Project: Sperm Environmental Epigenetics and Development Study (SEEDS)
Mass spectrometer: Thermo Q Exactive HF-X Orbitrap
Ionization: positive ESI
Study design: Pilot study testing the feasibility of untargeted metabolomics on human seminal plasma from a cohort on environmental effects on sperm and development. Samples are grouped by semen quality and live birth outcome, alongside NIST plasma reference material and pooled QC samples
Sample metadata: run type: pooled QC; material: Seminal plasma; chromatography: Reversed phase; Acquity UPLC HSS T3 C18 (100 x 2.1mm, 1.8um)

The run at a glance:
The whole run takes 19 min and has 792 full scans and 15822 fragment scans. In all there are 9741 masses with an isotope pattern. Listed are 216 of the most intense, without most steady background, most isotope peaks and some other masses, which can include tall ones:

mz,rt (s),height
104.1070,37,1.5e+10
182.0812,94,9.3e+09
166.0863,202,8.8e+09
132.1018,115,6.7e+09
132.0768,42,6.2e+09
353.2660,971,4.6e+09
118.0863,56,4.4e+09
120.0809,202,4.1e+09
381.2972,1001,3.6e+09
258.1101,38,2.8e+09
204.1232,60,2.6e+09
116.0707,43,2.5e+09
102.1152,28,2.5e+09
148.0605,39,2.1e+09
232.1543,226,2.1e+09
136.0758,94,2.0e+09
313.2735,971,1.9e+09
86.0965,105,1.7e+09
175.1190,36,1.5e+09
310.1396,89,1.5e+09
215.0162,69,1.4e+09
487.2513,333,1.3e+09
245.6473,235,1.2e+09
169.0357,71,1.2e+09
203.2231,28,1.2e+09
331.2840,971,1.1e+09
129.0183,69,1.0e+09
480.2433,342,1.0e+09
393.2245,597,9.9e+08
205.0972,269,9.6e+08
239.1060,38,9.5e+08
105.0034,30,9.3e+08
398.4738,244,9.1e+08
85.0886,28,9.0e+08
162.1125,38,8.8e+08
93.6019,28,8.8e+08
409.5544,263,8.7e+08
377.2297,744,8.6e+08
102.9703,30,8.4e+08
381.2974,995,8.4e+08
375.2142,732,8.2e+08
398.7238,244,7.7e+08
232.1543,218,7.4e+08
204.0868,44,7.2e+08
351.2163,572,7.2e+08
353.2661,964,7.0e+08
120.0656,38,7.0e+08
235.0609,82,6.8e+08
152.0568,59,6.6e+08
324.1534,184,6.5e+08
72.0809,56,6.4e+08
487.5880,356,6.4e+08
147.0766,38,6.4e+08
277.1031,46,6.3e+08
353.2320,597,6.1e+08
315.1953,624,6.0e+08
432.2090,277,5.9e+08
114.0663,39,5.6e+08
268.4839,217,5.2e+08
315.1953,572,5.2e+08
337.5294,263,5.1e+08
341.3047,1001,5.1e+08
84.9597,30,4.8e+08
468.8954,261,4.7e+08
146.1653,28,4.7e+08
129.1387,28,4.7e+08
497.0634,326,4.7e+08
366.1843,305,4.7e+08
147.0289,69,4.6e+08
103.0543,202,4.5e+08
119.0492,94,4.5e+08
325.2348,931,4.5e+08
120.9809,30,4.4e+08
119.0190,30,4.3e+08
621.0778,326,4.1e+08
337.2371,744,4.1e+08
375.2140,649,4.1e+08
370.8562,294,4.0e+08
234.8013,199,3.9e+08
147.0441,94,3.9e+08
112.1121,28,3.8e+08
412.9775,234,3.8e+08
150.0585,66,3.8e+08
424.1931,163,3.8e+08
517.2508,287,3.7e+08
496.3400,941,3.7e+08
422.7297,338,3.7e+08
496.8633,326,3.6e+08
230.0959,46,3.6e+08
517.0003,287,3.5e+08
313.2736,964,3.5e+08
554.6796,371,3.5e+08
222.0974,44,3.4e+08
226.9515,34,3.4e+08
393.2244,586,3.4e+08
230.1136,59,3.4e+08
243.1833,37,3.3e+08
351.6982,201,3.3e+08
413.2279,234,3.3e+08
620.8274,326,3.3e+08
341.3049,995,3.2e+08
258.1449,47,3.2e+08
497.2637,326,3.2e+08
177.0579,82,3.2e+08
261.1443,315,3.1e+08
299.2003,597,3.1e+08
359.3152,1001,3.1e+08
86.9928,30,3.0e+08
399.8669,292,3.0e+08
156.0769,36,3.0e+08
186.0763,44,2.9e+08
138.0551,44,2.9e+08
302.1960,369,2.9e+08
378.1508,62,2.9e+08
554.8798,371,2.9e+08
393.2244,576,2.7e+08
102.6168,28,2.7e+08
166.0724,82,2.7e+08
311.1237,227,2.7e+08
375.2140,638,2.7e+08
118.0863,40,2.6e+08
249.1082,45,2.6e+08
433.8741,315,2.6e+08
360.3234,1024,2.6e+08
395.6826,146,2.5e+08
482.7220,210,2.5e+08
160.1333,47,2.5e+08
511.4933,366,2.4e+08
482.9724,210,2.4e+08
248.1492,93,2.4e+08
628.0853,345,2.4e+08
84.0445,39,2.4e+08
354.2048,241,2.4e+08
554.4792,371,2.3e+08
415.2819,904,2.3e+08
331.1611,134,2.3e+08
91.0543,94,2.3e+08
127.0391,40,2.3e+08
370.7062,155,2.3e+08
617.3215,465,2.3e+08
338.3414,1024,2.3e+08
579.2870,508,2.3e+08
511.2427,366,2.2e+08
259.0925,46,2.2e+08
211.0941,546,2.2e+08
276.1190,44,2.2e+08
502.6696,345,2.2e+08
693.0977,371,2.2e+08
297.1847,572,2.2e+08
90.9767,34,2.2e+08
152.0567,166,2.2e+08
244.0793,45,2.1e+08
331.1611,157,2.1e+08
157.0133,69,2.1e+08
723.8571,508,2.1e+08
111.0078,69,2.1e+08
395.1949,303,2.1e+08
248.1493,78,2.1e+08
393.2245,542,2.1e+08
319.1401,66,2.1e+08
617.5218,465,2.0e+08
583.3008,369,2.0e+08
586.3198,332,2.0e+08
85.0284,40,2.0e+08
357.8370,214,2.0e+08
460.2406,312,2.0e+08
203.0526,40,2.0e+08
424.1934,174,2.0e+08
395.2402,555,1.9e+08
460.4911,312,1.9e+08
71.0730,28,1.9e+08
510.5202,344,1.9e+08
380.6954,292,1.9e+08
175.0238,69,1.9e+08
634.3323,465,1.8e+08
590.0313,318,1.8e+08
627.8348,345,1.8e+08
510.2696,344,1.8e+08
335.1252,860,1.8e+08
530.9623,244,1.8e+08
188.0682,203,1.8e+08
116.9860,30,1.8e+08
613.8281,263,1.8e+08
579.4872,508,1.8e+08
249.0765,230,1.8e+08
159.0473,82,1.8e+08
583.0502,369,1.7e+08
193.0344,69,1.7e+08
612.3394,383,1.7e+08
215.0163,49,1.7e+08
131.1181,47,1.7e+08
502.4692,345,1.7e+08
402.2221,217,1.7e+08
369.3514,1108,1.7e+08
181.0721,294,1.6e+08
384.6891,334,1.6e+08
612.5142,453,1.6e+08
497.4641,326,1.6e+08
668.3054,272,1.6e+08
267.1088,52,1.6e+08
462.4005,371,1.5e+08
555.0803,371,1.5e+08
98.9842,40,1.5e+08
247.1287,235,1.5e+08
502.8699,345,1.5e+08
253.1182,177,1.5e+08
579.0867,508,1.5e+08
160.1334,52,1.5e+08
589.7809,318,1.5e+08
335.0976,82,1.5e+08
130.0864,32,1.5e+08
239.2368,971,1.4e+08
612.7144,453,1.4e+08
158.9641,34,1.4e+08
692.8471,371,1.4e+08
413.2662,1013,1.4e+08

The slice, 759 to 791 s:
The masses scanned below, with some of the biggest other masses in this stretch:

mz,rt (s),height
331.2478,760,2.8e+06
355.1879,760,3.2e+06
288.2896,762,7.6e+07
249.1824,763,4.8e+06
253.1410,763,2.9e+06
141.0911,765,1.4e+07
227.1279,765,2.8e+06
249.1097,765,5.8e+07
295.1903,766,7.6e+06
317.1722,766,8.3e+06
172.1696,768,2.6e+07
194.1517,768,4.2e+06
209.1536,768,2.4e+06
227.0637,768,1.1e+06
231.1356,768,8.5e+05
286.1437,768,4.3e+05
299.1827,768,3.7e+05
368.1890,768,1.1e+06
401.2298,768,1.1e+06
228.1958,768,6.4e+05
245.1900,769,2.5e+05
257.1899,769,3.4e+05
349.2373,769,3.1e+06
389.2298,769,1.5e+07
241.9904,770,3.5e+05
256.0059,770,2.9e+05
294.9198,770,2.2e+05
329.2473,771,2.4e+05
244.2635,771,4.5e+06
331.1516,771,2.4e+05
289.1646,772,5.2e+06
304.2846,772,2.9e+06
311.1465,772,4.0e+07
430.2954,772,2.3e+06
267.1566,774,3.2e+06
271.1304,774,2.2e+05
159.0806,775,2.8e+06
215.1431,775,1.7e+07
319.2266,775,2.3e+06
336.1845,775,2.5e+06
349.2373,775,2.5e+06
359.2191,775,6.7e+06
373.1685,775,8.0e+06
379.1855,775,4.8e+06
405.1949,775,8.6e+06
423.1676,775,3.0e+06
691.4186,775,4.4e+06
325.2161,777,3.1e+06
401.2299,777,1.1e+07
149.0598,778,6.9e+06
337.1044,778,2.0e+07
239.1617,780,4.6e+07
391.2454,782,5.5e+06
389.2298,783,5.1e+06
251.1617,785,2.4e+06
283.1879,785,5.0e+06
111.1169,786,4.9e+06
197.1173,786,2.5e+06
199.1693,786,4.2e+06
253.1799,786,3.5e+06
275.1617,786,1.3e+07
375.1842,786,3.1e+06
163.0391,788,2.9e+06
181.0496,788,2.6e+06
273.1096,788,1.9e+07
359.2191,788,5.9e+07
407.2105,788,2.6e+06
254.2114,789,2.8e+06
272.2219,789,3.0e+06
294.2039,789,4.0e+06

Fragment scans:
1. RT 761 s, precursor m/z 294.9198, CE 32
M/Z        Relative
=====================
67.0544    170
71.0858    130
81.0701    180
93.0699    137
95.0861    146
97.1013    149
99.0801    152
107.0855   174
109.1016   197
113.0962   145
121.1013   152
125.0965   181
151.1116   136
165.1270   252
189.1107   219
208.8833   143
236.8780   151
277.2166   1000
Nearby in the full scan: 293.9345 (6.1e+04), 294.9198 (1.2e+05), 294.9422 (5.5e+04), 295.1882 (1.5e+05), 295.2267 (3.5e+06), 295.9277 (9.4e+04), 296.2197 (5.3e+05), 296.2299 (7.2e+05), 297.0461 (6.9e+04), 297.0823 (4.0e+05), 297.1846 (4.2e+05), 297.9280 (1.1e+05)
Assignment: Likely inorganic or metal-containing ion. This scan alone may not settle the call. The spectrum may be mixed.

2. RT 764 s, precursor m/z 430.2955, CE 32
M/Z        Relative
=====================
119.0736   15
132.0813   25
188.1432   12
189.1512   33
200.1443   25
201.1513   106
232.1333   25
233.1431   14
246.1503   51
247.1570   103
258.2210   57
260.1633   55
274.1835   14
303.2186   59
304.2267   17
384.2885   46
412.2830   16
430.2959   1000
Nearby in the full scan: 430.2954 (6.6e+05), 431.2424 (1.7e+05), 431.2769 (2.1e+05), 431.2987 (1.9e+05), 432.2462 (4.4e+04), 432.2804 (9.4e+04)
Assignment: The ion is C26H40NO4+.
Peak formulas, by exact mass:
430.2959 C26H40NO4+ precursor
384.2885 C25H38NO2+
304.2267 C19H30NO2+
303.2186 C19H29NO2+•
258.2210 C18H28N+
247.1570 C15H21NO2+•
232.1333 C14H18NO2+
201.1513 C14H19N+•
200.1443 C14H18N+
189.1512 C13H19N+•
188.1432 C13H18N+
132.0813 C9H10N+
119.0736 C8H9N+•

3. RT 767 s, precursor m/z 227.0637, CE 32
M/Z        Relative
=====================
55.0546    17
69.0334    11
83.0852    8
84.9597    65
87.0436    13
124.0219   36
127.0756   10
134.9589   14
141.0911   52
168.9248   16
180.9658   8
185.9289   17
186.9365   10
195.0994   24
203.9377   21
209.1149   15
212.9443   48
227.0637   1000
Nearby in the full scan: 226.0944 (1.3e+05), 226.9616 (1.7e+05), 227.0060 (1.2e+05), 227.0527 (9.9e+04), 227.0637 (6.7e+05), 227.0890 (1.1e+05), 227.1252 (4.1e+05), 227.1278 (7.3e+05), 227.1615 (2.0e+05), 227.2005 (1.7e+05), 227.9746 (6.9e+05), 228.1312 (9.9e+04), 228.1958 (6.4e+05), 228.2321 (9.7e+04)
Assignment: Small ions: 87.0436 C4H7O2+, 69.0334 C4H5O+. The spectrum may be mixed.

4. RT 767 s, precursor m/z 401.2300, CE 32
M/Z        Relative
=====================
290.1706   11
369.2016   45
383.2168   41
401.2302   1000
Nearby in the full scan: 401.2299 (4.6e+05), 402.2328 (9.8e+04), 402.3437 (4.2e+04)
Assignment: Ion formula probably C22H34NaO5+. This scan alone may not settle the call.

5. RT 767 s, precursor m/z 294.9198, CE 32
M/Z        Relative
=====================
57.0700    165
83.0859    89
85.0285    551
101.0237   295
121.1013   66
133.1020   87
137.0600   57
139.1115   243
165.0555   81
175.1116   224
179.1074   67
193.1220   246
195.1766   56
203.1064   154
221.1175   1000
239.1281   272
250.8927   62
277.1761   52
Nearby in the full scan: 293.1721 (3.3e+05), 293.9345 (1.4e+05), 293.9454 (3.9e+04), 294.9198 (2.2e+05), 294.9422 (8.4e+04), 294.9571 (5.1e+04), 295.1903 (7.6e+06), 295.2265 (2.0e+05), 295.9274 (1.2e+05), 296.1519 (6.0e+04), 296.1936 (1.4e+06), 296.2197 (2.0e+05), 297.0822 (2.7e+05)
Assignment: Likely inorganic or metal-containing ion. This scan alone may not settle the call. The spectrum may be mixed.

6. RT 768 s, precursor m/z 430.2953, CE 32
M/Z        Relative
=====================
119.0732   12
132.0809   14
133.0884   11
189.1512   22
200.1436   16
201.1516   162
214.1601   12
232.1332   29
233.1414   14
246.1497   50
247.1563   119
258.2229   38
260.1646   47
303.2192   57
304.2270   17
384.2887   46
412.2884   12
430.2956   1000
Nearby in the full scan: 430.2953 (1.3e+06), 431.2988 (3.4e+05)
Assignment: The ion is C26H40NO4+.
Peak formulas, by exact mass:
430.2956 C26H40NO4+ precursor
384.2887 C25H38NO2+
304.2270 C19H30NO2+
303.2192 C19H29NO2+•
260.1646 C16H22NO2+
247.1563 C15H21NO2+•
246.1497 C15H20NO2+
232.1332 C14H18NO2+
214.1601 C15H20N+
201.1516 C14H19N+•
200.1436 C14H18N+
189.1512 C13H19N+•
132.0809 C9H10N+

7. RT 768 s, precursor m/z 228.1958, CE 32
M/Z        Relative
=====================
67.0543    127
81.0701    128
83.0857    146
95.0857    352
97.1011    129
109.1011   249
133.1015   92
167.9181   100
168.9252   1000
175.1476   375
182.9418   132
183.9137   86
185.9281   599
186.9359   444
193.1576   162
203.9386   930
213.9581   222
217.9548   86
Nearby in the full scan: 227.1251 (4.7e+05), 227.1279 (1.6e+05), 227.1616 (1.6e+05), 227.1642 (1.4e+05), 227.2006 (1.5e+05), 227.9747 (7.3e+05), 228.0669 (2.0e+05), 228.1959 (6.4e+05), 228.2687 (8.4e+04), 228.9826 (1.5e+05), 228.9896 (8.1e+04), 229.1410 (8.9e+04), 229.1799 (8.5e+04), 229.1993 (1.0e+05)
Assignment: Ion formula probably C13H26NO2+. This spectrum alone may not be enough to confirm it. Much of the strong signal is not assigned to this ion. The spectrum may be mixed.

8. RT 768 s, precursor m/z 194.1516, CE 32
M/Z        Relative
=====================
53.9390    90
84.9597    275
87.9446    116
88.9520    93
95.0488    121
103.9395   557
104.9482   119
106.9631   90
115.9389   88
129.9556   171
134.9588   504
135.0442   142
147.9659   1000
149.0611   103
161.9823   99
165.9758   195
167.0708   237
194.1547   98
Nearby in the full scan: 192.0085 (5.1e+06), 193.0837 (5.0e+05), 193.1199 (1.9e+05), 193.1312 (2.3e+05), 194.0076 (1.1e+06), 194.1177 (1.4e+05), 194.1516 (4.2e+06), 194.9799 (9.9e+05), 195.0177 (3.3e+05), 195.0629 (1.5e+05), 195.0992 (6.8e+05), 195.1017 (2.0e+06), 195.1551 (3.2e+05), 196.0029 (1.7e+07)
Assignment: The ion is C10H21NNaO+. This ion alone may not settle the call. Much of the strong signal is not assigned to this ion.

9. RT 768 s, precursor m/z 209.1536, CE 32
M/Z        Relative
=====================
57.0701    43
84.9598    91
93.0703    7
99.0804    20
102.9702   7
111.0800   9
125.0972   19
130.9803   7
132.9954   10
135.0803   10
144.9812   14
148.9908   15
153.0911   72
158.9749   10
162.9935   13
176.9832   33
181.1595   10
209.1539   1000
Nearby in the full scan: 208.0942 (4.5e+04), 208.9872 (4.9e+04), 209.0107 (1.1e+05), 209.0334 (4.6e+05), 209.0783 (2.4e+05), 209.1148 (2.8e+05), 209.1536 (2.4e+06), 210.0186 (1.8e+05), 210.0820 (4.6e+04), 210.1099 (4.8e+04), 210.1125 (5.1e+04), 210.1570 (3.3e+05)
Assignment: C13H21O2+; most likely C13H20O2 as [M+H]+. No structure assigned.

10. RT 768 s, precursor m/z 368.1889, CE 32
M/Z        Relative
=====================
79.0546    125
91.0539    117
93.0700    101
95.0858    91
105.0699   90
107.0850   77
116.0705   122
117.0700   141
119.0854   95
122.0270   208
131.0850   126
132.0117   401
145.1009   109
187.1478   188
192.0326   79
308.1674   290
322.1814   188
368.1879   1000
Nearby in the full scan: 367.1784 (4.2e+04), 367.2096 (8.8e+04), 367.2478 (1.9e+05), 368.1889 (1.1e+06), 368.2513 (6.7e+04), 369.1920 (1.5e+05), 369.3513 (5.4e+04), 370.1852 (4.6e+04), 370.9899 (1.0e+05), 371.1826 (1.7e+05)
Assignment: C19H30NO4S+; most likely C19H29NO4S as [M+H]+. No structure assigned.
Peak formulas, by exact mass:
368.1879 C19H30NO4S+ precursor
308.1674 C17H26NO2S+
192.0326 C6H10NO4S+
187.1478 C14H19+
145.1009 C11H13+
132.0117 C4H6NO2S+
131.0850 C10H11+
122.0270 C3H8NO2S+
119.0854 C9H11+
117.0700 C9H9+
116.0705 C5H10NO2+
107.0850 C8H11+
105.0699 C8H9+
95.0858 C7H11+
93.0700 C7H9+
91.0539 C7H7+
79.0546 C6H7+

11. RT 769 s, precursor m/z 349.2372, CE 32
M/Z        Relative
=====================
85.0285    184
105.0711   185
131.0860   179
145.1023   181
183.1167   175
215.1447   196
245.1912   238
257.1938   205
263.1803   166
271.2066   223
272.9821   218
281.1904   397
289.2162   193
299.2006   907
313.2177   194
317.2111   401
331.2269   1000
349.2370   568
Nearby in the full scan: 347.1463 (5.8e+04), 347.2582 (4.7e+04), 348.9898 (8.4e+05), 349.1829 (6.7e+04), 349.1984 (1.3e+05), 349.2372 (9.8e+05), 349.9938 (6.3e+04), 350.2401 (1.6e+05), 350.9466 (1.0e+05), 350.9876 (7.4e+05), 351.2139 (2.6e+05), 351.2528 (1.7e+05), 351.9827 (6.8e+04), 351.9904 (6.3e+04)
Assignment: [M+H-H2O]+ of C21H34O5; a weak lead is Prostaglandin E2 methyl ester, CCCCCC(O)C=CC1C(O)CC(=O)C1CC=CCCCC(=O)OC or something close to it. The spectrum may be mixed.
Ranked candidates for C21H34O5 [M+H-H2O]+:
Prostaglandin E2 methyl ester, CCCCCC(O)C=CC1C(O)CC(=O)C1CC=CCCCC(=O)OC: 0.35
CCCCCC(O)C=CC1C(O)CC2OC(=CCCCC(=O)OC)CC21: 0.04
other: 0.61
Peak formulas, by exact mass:
349.2370 C21H33O4+ precursor
331.2269 C21H31O3+
317.2111 C20H29O3+
313.2177 C21H29O2+
299.2006 C20H27O2+
289.2162 C19H29O2+
281.1904 C20H25O+
271.2066 C19H27O+
263.1803 C20H23+
245.1912 C17H25O+
183.1167 C14H15+
145.1023 C11H13+
131.0860 C10H11+
85.0285 C4H5O2+

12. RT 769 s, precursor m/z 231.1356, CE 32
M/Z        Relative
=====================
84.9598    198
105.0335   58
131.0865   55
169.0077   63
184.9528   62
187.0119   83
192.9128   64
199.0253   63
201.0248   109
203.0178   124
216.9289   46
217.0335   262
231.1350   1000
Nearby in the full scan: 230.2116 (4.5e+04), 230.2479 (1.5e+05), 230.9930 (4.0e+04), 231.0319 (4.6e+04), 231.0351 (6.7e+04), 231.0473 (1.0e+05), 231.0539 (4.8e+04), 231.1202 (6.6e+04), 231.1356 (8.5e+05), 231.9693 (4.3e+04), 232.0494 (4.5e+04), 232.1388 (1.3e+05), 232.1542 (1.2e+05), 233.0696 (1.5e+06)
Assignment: Elutes with scan 9, and together they fit one molecule, C13H20O2, as [M+H]+ there and [M+Na]+ here. The ion is then C13H20NaO2+.

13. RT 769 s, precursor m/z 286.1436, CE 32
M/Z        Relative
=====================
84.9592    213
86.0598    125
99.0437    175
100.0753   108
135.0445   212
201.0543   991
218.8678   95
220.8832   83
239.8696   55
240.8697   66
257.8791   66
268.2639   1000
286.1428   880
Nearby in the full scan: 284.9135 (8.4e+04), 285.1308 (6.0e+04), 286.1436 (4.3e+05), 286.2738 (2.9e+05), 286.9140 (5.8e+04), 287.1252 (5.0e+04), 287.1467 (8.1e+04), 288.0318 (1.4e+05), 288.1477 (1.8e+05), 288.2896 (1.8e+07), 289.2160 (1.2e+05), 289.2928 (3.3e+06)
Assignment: The ion is C17H20NO3+. Class: Benzodioxoles. This scan alone may not settle the call.
Peak formulas, by exact mass:
286.1428 C17H20NO3+ precursor
201.0543 C12H9O3+
135.0445 C8H7O2+
100.0753 C5H10NO+
99.0437 C5H7O2+
86.0598 C4H8NO+

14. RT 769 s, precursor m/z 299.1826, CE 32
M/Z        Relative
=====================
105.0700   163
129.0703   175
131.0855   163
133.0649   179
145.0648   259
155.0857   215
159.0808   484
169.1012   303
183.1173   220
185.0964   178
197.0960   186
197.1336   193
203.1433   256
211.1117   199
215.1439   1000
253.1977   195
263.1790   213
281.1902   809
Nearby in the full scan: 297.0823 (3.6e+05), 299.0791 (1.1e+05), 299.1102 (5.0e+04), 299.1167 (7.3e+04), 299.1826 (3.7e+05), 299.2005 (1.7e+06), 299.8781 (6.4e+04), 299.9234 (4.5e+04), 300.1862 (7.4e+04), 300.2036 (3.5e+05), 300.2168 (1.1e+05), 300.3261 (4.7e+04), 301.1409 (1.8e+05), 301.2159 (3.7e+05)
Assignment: Ion formula probably C20H25O2+. What was isolated is the M+2 isotope of that ion. The spectrum may be mixed.

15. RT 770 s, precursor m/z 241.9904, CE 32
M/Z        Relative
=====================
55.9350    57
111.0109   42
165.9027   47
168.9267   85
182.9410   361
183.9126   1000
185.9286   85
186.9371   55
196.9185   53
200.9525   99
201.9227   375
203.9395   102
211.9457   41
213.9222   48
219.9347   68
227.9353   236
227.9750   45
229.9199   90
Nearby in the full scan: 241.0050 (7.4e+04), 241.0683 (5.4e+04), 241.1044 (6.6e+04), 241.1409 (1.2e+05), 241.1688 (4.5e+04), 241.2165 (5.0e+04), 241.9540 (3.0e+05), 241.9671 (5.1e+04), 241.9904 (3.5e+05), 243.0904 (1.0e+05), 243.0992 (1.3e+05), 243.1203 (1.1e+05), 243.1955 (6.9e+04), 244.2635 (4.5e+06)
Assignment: Likely inorganic or metal-containing ion. The spectrum may be mixed.

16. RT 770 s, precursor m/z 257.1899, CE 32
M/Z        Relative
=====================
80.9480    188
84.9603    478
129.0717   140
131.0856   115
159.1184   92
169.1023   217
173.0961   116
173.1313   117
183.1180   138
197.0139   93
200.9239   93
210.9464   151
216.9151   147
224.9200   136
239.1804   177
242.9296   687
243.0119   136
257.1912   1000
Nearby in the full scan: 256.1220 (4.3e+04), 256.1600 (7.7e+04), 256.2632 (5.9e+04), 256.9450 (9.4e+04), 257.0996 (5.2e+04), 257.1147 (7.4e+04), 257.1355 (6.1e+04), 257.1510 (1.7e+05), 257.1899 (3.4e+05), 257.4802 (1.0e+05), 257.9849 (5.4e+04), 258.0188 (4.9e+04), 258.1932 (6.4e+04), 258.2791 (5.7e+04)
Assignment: The ion is C18H25O+. This scan alone may not settle the call. The spectrum may be mixed.

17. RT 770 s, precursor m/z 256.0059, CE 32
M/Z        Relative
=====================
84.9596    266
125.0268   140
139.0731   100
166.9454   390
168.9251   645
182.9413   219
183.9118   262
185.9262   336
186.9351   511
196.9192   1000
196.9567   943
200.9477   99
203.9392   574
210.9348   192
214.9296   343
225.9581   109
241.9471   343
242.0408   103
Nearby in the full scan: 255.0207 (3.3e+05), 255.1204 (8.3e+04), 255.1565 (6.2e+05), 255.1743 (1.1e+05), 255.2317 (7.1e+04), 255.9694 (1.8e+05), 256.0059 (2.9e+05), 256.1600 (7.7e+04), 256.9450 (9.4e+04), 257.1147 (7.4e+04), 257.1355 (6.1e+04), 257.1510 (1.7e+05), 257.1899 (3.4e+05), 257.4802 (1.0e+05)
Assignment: Likely inorganic or metal-containing ion. The spectrum may be mixed.

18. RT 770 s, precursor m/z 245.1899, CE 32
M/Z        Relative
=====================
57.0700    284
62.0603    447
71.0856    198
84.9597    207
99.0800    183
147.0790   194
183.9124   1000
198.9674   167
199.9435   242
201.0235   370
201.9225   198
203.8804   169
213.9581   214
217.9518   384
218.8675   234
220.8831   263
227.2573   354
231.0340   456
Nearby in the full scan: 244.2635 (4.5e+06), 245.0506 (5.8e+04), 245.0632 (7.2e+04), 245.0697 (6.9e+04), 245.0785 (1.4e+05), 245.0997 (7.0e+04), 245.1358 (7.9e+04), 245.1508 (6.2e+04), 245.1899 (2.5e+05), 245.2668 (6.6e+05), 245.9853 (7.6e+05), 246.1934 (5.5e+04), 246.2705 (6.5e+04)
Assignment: Small ions: 71.0856 C5H11+, 57.0700 C4H9+. The spectrum may be mixed.

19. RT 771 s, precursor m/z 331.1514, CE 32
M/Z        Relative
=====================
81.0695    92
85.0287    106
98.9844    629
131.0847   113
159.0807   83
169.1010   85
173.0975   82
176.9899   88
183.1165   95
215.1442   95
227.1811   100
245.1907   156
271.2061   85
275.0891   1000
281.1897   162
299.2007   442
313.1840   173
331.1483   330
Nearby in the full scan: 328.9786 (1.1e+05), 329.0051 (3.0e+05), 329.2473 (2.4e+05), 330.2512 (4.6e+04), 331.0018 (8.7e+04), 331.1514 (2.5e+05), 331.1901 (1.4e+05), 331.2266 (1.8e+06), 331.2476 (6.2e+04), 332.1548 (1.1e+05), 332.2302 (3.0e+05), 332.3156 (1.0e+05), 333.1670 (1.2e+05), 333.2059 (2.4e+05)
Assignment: Precursor loses C4H8 to 275.0891. Small ions: 169.1010 C13H13+, 85.0287 C4H5O2+, 81.0695 C6H9+. The spectrum may be mixed.

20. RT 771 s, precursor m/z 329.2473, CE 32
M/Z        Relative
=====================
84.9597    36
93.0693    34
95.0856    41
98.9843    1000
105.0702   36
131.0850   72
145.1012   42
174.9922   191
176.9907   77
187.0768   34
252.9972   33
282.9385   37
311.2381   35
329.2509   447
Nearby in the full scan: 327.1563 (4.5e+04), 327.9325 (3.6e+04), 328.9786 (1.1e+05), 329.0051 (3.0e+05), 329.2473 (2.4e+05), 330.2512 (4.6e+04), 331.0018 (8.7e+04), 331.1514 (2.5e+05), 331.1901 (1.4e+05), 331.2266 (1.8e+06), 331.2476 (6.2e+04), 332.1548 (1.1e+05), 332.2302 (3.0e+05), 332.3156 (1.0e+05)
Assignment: The ion is C22H33O2+. This scan alone may not settle the call. Much of the strong signal is not assigned to this ion. The spectrum may be mixed.

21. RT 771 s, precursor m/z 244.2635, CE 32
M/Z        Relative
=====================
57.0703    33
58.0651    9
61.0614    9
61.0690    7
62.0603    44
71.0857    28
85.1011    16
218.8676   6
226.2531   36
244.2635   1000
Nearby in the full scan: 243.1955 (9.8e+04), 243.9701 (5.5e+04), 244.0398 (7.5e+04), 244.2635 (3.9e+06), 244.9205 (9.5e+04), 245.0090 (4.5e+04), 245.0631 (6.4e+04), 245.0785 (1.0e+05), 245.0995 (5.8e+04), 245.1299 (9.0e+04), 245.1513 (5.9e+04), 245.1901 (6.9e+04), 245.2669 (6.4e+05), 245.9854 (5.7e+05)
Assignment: C15H34NO+; most likely C15H33NO as [M+H]+. No structure assigned.
Ranked candidates for C15H33NO [M+H]+:
2-(tridecan-2-ylamino)ethanol, CCCCCCCCCCCC(C)NCCO: 0.15
other: 0.85
Peak formulas, by exact mass:
244.2635 C15H34NO+ precursor
226.2531 C15H32N+
85.1011 C6H13+
71.0857 C5H11+
62.0603 C2H8NO+
58.0651 C3H8N+
57.0703 C4H9+

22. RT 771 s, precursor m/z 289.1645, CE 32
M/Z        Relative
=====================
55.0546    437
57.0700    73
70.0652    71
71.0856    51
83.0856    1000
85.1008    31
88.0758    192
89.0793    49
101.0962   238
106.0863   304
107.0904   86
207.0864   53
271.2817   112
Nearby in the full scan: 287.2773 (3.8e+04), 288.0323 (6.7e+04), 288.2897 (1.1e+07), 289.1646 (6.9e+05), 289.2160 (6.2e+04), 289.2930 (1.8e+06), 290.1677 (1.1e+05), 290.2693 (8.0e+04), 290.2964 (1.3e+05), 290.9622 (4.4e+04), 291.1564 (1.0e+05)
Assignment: Ion formula probably C14H25O6+. The spectrum may be mixed.
Ranked candidates:
1,3,10,12-tetraoxacyclooctadecane-2,11-dione, O=C1OCCCCCCOC(=O)OCCCCCCO1 as [M+H]+: 0.33
4-methyl-4-propan-2-yl-1,3-dioxolan-2-one, CC(C)C1(C)COC(=O)O1 as [2M+H]+: 0.04
other: 0.63
Peak formulas, by exact mass:
207.0864 C8H15O6+
101.0962 C6H13O+
83.0856 C6H11+
71.0856 C5H11+
57.0700 C4H9+
55.0546 C4H7+

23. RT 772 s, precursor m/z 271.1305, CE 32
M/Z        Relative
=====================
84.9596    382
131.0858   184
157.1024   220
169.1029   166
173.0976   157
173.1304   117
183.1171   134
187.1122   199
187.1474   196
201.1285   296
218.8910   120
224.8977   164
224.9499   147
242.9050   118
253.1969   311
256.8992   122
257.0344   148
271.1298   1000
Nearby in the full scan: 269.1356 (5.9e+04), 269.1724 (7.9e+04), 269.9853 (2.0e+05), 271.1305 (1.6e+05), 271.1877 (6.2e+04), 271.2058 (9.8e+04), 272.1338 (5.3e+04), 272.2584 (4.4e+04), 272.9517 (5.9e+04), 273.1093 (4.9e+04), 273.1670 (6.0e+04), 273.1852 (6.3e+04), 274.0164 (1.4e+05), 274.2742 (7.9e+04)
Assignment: Ion formula probably C15H20NaO3+.

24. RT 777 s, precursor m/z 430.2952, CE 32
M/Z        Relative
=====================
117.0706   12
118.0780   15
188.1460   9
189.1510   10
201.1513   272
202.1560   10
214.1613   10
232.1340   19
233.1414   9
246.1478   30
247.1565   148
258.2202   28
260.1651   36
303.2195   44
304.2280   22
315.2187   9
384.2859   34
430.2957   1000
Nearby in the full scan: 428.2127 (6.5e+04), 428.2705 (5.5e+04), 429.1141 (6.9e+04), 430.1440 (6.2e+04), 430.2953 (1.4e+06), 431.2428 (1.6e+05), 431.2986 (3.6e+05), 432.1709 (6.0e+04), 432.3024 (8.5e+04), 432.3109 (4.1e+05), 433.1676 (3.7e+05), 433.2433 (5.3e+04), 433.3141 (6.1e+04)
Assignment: The ion is C26H40NO4+.
Peak formulas, by exact mass:
430.2957 C26H40NO4+ precursor
304.2280 C19H30NO2+
303.2195 C19H29NO2+•
260.1651 C16H22NO2+
247.1565 C15H21NO2+•
232.1340 C14H18NO2+
201.1513 C14H19N+•
117.0706 C9H9+

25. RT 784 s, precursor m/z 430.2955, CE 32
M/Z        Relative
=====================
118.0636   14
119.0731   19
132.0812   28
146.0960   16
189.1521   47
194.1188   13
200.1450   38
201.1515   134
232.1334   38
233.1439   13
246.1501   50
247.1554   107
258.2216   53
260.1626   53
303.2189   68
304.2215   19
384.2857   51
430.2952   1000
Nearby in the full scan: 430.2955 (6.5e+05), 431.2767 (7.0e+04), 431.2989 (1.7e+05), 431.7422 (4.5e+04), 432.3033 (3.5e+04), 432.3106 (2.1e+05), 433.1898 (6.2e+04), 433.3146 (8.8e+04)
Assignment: The ion is C26H40NO4+.
Peak formulas, by exact mass:
430.2952 C26H40NO4+ precursor
303.2189 C19H29NO2+•
258.2216 C18H28N+
246.1501 C15H20NO2+
232.1334 C14H18NO2+
201.1515 C14H19N+•
189.1521 C13H19N+•
146.0960 C10H12N+
132.0812 C9H10N+
119.0731 C8H9N+•

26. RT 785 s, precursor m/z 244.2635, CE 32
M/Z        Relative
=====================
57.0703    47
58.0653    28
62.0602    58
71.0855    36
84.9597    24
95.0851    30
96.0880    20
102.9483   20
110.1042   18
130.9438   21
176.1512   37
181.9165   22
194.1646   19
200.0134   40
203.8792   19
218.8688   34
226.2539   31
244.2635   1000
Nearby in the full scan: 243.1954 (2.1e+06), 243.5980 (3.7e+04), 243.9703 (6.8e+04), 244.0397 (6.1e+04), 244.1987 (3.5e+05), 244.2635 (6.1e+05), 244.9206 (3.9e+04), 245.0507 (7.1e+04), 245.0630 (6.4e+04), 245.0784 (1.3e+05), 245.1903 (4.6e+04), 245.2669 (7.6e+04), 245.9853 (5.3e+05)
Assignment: C15H34NO+; most likely C15H33NO as [M+H]+. No structure assigned.

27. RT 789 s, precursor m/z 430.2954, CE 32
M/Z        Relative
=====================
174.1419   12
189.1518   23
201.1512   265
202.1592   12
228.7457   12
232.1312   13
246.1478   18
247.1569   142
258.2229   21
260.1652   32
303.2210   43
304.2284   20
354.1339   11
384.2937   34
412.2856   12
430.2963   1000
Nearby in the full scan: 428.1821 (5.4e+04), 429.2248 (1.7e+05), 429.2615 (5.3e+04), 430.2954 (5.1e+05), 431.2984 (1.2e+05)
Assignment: The ion is C26H40NO4+.
Peak formulas, by exact mass:
430.2963 C26H40NO4+ precursor
412.2856 C26H38NO3+
304.2284 C19H30NO2+
260.1652 C16H22NO2+
247.1569 C15H21NO2+•
202.1592 C14H20N+
201.1512 C14H19N+•

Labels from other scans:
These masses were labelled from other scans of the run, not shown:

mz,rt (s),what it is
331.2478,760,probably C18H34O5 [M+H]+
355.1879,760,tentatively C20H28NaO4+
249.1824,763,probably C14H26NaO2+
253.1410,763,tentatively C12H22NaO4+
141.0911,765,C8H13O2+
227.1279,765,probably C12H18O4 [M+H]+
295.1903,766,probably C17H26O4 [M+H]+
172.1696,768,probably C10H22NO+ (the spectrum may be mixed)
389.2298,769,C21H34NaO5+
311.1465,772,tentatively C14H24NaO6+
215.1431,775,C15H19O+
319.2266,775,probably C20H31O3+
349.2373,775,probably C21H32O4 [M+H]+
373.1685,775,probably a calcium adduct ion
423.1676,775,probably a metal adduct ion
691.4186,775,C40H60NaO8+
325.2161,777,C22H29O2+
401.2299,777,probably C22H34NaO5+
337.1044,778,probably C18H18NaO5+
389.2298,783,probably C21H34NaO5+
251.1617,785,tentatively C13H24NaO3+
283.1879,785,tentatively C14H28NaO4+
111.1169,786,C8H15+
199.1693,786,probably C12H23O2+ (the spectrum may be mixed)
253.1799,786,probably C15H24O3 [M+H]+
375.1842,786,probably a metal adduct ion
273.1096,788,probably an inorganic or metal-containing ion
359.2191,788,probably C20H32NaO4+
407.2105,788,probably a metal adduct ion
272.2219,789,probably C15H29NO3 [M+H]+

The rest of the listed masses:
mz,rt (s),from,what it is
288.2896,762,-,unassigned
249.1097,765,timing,probably [M+Na]+ of the molecule that gives 227.1279 (C12H18O4)
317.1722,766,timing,probably [M+Na]+ of the molecule that gives 295.1903 (C17H26O4)
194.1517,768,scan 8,probably C10H21NNaO+ (the spectrum may be mixed)
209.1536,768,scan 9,probably C13H20O2 [M+H]+
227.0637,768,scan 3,unassigned
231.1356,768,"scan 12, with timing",probably [M+Na]+ of the molecule that gives 209.1536 (C13H20O2)
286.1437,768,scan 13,probably C17H20NO3+
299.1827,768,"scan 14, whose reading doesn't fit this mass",unassigned
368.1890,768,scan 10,probably C19H29NO4S [M+H]+
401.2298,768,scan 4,tentatively C22H34NaO5+
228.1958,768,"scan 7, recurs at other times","tentatively C13H26NO2+ (the spectrum may be mixed) (perhaps background, or a peak's tail)"
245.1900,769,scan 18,unassigned
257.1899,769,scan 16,probably C18H25O+ (the spectrum may be mixed)
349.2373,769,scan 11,"tentatively Prostaglandin E2 methyl ester or an isomer, C21H34O5 [M+H-H2O]+ (the spectrum may be mixed)"
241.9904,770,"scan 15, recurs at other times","probably an inorganic or metal-containing ion (perhaps background, or a peak's tail)"
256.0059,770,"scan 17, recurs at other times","probably an inorganic or metal-containing ion (perhaps background, or a peak's tail)"
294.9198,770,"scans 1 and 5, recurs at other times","probably an inorganic or metal-containing ion (perhaps background, or a peak's tail)"
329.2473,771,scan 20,probably C22H33O2+ (the spectrum may be mixed)
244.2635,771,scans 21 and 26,probably C15H33NO [M+H]+
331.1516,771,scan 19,unassigned
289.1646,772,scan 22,tentatively C14H25O6+ (the spectrum may be mixed)
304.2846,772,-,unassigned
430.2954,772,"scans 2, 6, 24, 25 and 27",C26H40NO4+
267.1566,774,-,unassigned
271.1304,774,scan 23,tentatively C15H20NaO3+
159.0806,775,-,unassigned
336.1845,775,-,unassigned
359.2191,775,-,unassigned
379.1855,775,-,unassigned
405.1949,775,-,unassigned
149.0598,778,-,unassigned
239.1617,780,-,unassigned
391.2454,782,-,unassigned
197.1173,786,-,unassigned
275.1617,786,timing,probably [M+Na]+ of the molecule that gives 253.1799 (C15H24O3)
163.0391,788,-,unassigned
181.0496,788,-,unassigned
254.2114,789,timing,probably [M+H-H2O]+ of the molecule that gives 272.2219 (C15H29NO3)
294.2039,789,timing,probably [M+Na]+ of the molecule that gives 272.2219 (C15H29NO3)

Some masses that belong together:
- At 765 s, 2 masses probably come from one molecule, C12H18O4: 227.1279 [M+H]+ and 249.1097 [M+Na]+.
- At 766 s, 2 masses probably come from one molecule, C17H26O4: 295.1903 [M+H]+ and 317.1722 [M+Na]+.
- At 768 s, 2 masses probably come from one molecule, C13H20O2: 209.1536 [M+H]+ and 231.1356 [M+Na]+.
- At 786 s, 2 masses probably come from one molecule, C15H24O3: 253.1799 [M+H]+ and 275.1617 [M+Na]+.
- At 789 s, 3 masses probably come from one molecule, C15H29NO3: 272.2219 [M+H]+, 294.2039 [M+Na]+ and 254.2114 [M+H-H2O]+.